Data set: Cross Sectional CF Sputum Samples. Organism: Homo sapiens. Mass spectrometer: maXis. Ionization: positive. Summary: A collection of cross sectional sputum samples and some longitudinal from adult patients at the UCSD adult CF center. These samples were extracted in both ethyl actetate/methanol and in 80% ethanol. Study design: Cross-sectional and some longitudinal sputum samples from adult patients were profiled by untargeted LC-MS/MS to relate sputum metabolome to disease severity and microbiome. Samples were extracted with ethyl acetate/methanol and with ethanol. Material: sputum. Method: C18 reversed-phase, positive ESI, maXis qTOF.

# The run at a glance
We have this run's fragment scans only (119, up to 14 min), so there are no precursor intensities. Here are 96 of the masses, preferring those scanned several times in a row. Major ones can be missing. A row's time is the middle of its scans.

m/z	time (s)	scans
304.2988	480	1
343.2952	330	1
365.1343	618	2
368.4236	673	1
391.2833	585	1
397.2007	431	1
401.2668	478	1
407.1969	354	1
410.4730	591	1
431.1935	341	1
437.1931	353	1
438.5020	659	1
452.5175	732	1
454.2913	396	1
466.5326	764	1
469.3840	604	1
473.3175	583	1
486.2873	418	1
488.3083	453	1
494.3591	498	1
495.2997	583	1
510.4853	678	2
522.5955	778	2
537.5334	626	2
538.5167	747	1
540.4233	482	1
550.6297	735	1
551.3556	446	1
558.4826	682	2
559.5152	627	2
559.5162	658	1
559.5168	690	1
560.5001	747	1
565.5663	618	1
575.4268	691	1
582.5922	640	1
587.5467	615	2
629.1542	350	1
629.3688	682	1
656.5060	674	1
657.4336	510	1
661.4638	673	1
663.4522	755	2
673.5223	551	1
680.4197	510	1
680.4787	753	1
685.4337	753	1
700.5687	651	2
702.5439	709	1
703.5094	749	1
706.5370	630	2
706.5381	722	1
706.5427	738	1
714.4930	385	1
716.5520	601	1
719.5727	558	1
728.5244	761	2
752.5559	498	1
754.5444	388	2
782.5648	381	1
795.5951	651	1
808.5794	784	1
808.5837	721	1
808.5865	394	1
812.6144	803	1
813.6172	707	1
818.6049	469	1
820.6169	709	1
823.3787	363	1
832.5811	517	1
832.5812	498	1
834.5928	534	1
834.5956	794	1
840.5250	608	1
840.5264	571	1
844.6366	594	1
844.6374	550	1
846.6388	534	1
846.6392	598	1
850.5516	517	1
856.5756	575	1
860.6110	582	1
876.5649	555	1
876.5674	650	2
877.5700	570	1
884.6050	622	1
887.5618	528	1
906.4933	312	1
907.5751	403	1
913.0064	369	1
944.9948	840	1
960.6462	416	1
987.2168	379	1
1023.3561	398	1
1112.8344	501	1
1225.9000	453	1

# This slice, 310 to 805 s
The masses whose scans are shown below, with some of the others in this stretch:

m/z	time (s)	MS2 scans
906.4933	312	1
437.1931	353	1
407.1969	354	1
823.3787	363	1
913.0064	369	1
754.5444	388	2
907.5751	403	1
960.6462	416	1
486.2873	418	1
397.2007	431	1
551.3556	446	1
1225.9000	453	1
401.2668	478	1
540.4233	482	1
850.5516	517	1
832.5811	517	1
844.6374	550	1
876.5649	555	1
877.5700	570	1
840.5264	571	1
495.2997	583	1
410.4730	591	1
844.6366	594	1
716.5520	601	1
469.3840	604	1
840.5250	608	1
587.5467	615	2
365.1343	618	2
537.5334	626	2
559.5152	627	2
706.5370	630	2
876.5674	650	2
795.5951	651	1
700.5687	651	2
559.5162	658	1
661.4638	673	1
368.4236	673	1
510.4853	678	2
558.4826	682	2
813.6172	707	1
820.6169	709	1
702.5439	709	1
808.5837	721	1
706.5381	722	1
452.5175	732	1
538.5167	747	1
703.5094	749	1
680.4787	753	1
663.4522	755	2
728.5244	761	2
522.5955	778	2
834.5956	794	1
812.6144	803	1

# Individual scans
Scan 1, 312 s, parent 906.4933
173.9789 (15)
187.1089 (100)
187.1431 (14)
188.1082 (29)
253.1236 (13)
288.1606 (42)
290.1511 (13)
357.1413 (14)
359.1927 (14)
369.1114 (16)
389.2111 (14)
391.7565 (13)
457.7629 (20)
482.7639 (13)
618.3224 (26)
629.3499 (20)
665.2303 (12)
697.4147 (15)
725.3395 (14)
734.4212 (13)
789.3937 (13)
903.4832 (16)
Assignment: No annotation.

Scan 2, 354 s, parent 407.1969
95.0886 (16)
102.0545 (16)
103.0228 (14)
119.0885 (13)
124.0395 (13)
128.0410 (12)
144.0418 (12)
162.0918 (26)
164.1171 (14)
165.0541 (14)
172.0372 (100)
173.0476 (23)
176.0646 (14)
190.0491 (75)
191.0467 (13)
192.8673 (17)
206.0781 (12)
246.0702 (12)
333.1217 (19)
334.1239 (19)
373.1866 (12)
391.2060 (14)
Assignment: Fragments with one fitting formula: 102.0545 C4H8NO2+.

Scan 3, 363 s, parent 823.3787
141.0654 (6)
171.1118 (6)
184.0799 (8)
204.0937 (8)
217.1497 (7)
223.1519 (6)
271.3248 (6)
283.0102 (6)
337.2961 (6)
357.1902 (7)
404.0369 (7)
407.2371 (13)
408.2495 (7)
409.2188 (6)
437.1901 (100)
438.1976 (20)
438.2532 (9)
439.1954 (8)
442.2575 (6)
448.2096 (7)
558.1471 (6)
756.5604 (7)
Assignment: Fragments with one fitting formula: 141.0654 C6H9N2O2+.

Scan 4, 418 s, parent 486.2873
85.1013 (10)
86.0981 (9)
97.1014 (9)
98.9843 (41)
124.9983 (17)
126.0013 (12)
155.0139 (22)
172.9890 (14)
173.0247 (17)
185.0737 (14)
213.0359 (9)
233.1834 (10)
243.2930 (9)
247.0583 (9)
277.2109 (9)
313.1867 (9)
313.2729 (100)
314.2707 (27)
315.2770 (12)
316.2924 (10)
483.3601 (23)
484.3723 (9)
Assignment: Fragments with one fitting formula: 97.1014 C7H13+, 85.1013 C6H13+.

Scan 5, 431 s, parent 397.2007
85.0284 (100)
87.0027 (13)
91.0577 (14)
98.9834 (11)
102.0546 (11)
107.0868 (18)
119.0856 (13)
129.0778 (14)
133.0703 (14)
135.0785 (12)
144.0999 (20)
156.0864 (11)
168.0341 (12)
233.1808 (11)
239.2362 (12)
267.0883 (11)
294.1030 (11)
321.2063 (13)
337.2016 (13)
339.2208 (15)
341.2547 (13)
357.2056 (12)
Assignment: Fragments with one fitting formula: 119.0856 C9H11+, 102.0546 C4H8NO2+, 85.0284 C4H5O2+.

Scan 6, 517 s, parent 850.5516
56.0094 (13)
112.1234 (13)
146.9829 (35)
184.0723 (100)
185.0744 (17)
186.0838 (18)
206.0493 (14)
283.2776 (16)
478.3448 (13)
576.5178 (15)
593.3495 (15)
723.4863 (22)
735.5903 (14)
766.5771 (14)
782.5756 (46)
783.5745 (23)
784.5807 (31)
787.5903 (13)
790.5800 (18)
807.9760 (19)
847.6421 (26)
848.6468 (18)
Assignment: Tentative composition C45H82NNaO10P+. Another ion of the same compound would help confirm this.

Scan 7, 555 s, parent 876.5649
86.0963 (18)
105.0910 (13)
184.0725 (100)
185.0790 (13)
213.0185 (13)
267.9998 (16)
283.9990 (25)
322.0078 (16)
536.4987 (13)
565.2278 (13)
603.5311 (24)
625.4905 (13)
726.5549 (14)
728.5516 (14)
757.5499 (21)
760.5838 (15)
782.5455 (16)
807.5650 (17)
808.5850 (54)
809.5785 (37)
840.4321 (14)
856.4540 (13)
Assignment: Fragments with one fitting formula: 105.0910 C5H13O2+, 86.0963 C5H12N+.

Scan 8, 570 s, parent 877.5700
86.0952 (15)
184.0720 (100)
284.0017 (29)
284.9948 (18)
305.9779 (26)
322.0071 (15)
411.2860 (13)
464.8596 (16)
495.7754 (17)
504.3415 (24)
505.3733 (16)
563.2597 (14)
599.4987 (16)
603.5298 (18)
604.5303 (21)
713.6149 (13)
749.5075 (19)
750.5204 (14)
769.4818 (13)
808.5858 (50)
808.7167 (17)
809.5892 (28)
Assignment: Tentative composition C48H82N2O10P+.
Peaks:
- 604.5303 C38H70NO4+
- 750.5204 C46H73NO5P+
- 769.4818 C45H70O8P+

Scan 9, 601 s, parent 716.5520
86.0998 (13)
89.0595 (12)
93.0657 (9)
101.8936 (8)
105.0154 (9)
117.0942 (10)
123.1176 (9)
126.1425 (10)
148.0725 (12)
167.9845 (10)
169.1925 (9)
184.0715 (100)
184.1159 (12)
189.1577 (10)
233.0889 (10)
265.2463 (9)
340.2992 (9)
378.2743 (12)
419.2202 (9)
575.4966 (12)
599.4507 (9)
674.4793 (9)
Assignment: Fragments with one fitting formula: 123.1176 C9H15+, 89.0595 C4H9O2+.

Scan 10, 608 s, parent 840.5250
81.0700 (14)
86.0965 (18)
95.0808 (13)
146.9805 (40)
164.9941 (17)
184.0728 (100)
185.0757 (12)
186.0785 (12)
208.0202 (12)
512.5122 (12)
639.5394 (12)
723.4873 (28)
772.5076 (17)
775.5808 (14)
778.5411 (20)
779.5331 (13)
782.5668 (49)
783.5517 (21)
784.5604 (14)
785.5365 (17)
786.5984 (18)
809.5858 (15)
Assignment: Fragments with one fitting formula: 86.0965 C5H12N+, 81.0700 C6H9+.

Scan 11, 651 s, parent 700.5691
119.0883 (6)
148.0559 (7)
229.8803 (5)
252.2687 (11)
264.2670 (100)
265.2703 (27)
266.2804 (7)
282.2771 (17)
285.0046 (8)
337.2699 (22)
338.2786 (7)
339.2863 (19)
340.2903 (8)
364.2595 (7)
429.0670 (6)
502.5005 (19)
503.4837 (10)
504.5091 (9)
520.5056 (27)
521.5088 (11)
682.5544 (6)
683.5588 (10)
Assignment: Level 3: HexCer 18:1;O2/16:0 | C40H77NO8 | [M+H]+.
Peaks:
- 252.2687 C17H34N+
- 264.2670 C18H34N+
- 282.2771 C18H36NO+
- 502.5005 C34H64NO+
- 503.4837 C34H63O2+
- 520.5056 C34H66NO2+

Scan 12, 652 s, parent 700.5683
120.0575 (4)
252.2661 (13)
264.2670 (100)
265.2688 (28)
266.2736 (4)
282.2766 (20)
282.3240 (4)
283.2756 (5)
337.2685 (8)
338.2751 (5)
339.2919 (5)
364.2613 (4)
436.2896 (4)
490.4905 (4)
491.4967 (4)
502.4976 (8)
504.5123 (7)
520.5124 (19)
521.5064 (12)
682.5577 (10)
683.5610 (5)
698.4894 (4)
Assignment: [M+H]+ of HexCer 18:1;O2/16:0, C40H77NO8 (rule-based lipid annotation).
Peaks:
- 264.2670 C18H34N+
- 436.2896 C21H42NO8+
- 502.4976 C34H64NO+
- 504.5123 C34H66NO+
- 521.5064 C38H65+
- 682.5577 C40H76NO7+ loss of H2O

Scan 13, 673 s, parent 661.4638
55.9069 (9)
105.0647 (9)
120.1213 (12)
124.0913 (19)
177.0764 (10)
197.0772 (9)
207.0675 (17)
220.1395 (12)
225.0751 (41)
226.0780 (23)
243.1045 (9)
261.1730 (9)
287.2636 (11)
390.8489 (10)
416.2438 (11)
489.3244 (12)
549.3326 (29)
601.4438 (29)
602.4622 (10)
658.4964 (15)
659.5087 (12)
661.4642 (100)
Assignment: Neutral losses: C2H4O2 to 601.4438. Fragments with one fitting formula: 105.0647 C3H9N2O2+.

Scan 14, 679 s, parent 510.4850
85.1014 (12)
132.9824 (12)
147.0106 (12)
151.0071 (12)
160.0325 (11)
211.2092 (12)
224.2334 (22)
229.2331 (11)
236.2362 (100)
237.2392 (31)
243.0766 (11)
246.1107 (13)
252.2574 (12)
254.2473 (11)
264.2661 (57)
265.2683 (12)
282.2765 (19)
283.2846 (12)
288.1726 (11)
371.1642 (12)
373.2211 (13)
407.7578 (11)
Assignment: Level 3: Cer 32:1;O2 | C32H63NO3 | [M+H]+.
Peaks:
- 85.1014 C6H13+
- 236.2362 C16H30N+
- 254.2473 C16H32NO+

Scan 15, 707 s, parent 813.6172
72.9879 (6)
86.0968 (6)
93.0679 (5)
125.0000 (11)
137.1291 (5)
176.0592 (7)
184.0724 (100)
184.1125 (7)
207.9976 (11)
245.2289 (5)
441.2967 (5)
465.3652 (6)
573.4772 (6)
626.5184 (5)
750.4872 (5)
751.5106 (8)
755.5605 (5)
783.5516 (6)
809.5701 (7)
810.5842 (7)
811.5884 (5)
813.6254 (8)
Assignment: Tentatively the lipid PC 38:3 (C46H86NO8P, [M+H]+). The selected precursor is its M+1 isotope peak.

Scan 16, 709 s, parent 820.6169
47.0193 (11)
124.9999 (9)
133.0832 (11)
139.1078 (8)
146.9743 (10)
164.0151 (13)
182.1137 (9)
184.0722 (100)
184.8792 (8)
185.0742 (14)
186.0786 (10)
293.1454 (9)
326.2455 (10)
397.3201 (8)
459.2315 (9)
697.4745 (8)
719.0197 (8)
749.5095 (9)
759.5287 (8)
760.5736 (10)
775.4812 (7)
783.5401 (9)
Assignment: ether phosphatidylcholine; PC O-40:6; C48H86NO7P; [M+H]+.
Peaks:
- 124.9999 C2H6O4P+
- 760.5736 C46H81O6P+•

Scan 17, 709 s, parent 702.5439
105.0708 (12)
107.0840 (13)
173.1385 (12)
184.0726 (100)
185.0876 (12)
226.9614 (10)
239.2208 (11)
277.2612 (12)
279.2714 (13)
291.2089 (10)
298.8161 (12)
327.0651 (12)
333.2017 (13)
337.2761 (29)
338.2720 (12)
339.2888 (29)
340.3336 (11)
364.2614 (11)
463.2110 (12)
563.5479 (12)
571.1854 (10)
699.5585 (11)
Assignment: Tentative composition C39H77NO7P+. Class: Glycerophospholipids.
Peaks:
- 105.0708 C8H9+
- 339.2888 C21H39O3+

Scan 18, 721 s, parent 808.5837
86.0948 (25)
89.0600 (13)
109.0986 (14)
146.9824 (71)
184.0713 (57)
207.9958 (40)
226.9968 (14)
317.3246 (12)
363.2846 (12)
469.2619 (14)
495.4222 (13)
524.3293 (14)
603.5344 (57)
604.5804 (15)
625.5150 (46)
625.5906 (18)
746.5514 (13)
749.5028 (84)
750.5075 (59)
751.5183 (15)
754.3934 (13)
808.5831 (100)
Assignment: Tentative composition C44H84NNaO8P+. Class: Glycerophospholipids.
Peaks:
- 146.9824 C2H5NaO4P+
- 363.2846 C21H40NaO3+
- 524.3293 C23H52NNaO8P+
- 750.5075 C40H74NNaO8P+ loss of C4H10
- 808.5831 precursor

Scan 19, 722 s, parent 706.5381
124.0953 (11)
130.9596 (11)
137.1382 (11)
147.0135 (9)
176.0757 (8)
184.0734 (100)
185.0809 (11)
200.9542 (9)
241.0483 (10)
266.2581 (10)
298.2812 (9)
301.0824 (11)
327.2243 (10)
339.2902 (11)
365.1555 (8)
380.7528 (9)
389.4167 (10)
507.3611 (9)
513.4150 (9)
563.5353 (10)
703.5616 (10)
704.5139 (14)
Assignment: phosphatidylcholine; PC 30:0; C38H76NO8P; [M+H]+.
Peaks:
- 185.0809 C9H13O4+
- 301.0824 C13H18O6P+
- 339.2902 C21H39O3+
- 389.4167 C28H53+

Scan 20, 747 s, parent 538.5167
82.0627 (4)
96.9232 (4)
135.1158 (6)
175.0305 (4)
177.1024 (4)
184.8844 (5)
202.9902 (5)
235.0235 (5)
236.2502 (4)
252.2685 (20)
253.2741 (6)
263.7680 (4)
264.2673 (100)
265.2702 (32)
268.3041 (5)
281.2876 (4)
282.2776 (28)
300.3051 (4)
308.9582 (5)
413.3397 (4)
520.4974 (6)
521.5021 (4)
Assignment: Level 3: Cer 18:1;O2/16:0 | C34H67NO3 | [M+H]+.
Peaks:
- 135.1158 C10H15+
- 252.2685 C17H34N+
- 264.2673 C18H34N+
- 282.2776 C18H36NO+

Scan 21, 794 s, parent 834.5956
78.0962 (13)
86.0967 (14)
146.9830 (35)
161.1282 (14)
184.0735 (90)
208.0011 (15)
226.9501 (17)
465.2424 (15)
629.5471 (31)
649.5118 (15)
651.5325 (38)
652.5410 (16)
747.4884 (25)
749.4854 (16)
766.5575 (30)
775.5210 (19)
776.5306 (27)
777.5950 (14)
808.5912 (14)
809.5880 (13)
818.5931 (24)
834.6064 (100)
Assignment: Probably PC 40:6, C48H84NO8P, as [M+H]+.

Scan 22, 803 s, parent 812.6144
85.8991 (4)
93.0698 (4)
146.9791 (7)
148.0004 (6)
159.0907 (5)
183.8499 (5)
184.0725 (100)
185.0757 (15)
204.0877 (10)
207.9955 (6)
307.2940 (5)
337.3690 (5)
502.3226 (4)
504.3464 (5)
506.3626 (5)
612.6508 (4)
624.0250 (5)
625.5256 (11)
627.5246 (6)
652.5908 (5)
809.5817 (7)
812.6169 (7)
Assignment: C46H87NO8P+; most likely C46H86NO8P as [M+H]+. No structure assigned.
Peaks:
- 93.0698 C7H9+
- 204.0877 C8H14NO5+
- 504.3464 C26H51NO6P+
- 506.3626 C26H53NO6P+
- 812.6169 precursor

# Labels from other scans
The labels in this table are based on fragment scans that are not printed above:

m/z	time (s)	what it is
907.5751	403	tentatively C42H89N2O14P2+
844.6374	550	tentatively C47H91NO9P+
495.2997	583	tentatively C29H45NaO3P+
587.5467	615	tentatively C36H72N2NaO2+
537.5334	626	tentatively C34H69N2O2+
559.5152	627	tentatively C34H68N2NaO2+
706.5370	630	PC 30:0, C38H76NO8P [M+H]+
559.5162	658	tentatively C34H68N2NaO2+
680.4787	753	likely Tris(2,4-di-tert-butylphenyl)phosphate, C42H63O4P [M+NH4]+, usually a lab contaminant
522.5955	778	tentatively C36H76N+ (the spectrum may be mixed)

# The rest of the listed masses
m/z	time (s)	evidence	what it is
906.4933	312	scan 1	not assigned
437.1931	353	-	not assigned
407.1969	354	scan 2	not assigned
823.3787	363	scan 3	not assigned
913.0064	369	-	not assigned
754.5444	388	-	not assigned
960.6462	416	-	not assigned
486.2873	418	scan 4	not assigned
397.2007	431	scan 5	not assigned
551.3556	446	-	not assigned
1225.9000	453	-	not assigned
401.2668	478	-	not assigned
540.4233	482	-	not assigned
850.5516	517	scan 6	tentatively C45H82NNaO10P+
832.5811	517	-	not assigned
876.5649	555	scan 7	not assigned
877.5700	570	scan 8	tentatively C48H82N2O10P+
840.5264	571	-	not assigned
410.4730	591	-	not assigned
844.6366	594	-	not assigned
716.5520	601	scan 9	not assigned
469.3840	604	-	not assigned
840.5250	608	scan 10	not assigned
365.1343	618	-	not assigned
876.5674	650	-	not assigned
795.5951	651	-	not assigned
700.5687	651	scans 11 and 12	HexCer 18:1;O2/16:0, C40H77NO8 [M+H]+
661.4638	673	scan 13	not assigned
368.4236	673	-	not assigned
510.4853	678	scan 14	Cer 32:1;O2, C32H63NO3 [M+H]+
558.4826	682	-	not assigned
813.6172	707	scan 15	perhaps an isotope peak of C46H87NO8P+
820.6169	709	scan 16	PC O-40:6, C48H86NO7P [M+H]+
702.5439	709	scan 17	tentatively C39H77NO7P+
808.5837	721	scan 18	tentatively C44H84NNaO8P+
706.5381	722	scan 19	PC 30:0, C38H76NO8P [M+H]+
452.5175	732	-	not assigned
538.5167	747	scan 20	Cer 18:1;O2/16:0, C34H67NO3 [M+H]+
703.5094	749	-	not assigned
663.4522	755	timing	probably [M+H]+ of the molecule that gives 680.4787 (likely Tris(2,4-di-tert-butylphenyl)phosphate), usually a lab contaminant
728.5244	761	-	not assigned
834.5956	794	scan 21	likely PC 40:6, C48H84NO8P [M+H]+
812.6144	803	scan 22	probably C46H86NO8P [M+H]+

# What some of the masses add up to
- At 753 s, 2 masses probably come from one molecule, likely Tris(2,4-di-tert-butylphenyl)phosphate (C42H63O4P), usually a lab contaminant: 680.4787 [M+NH4]+ and 663.4522 [M+H]+.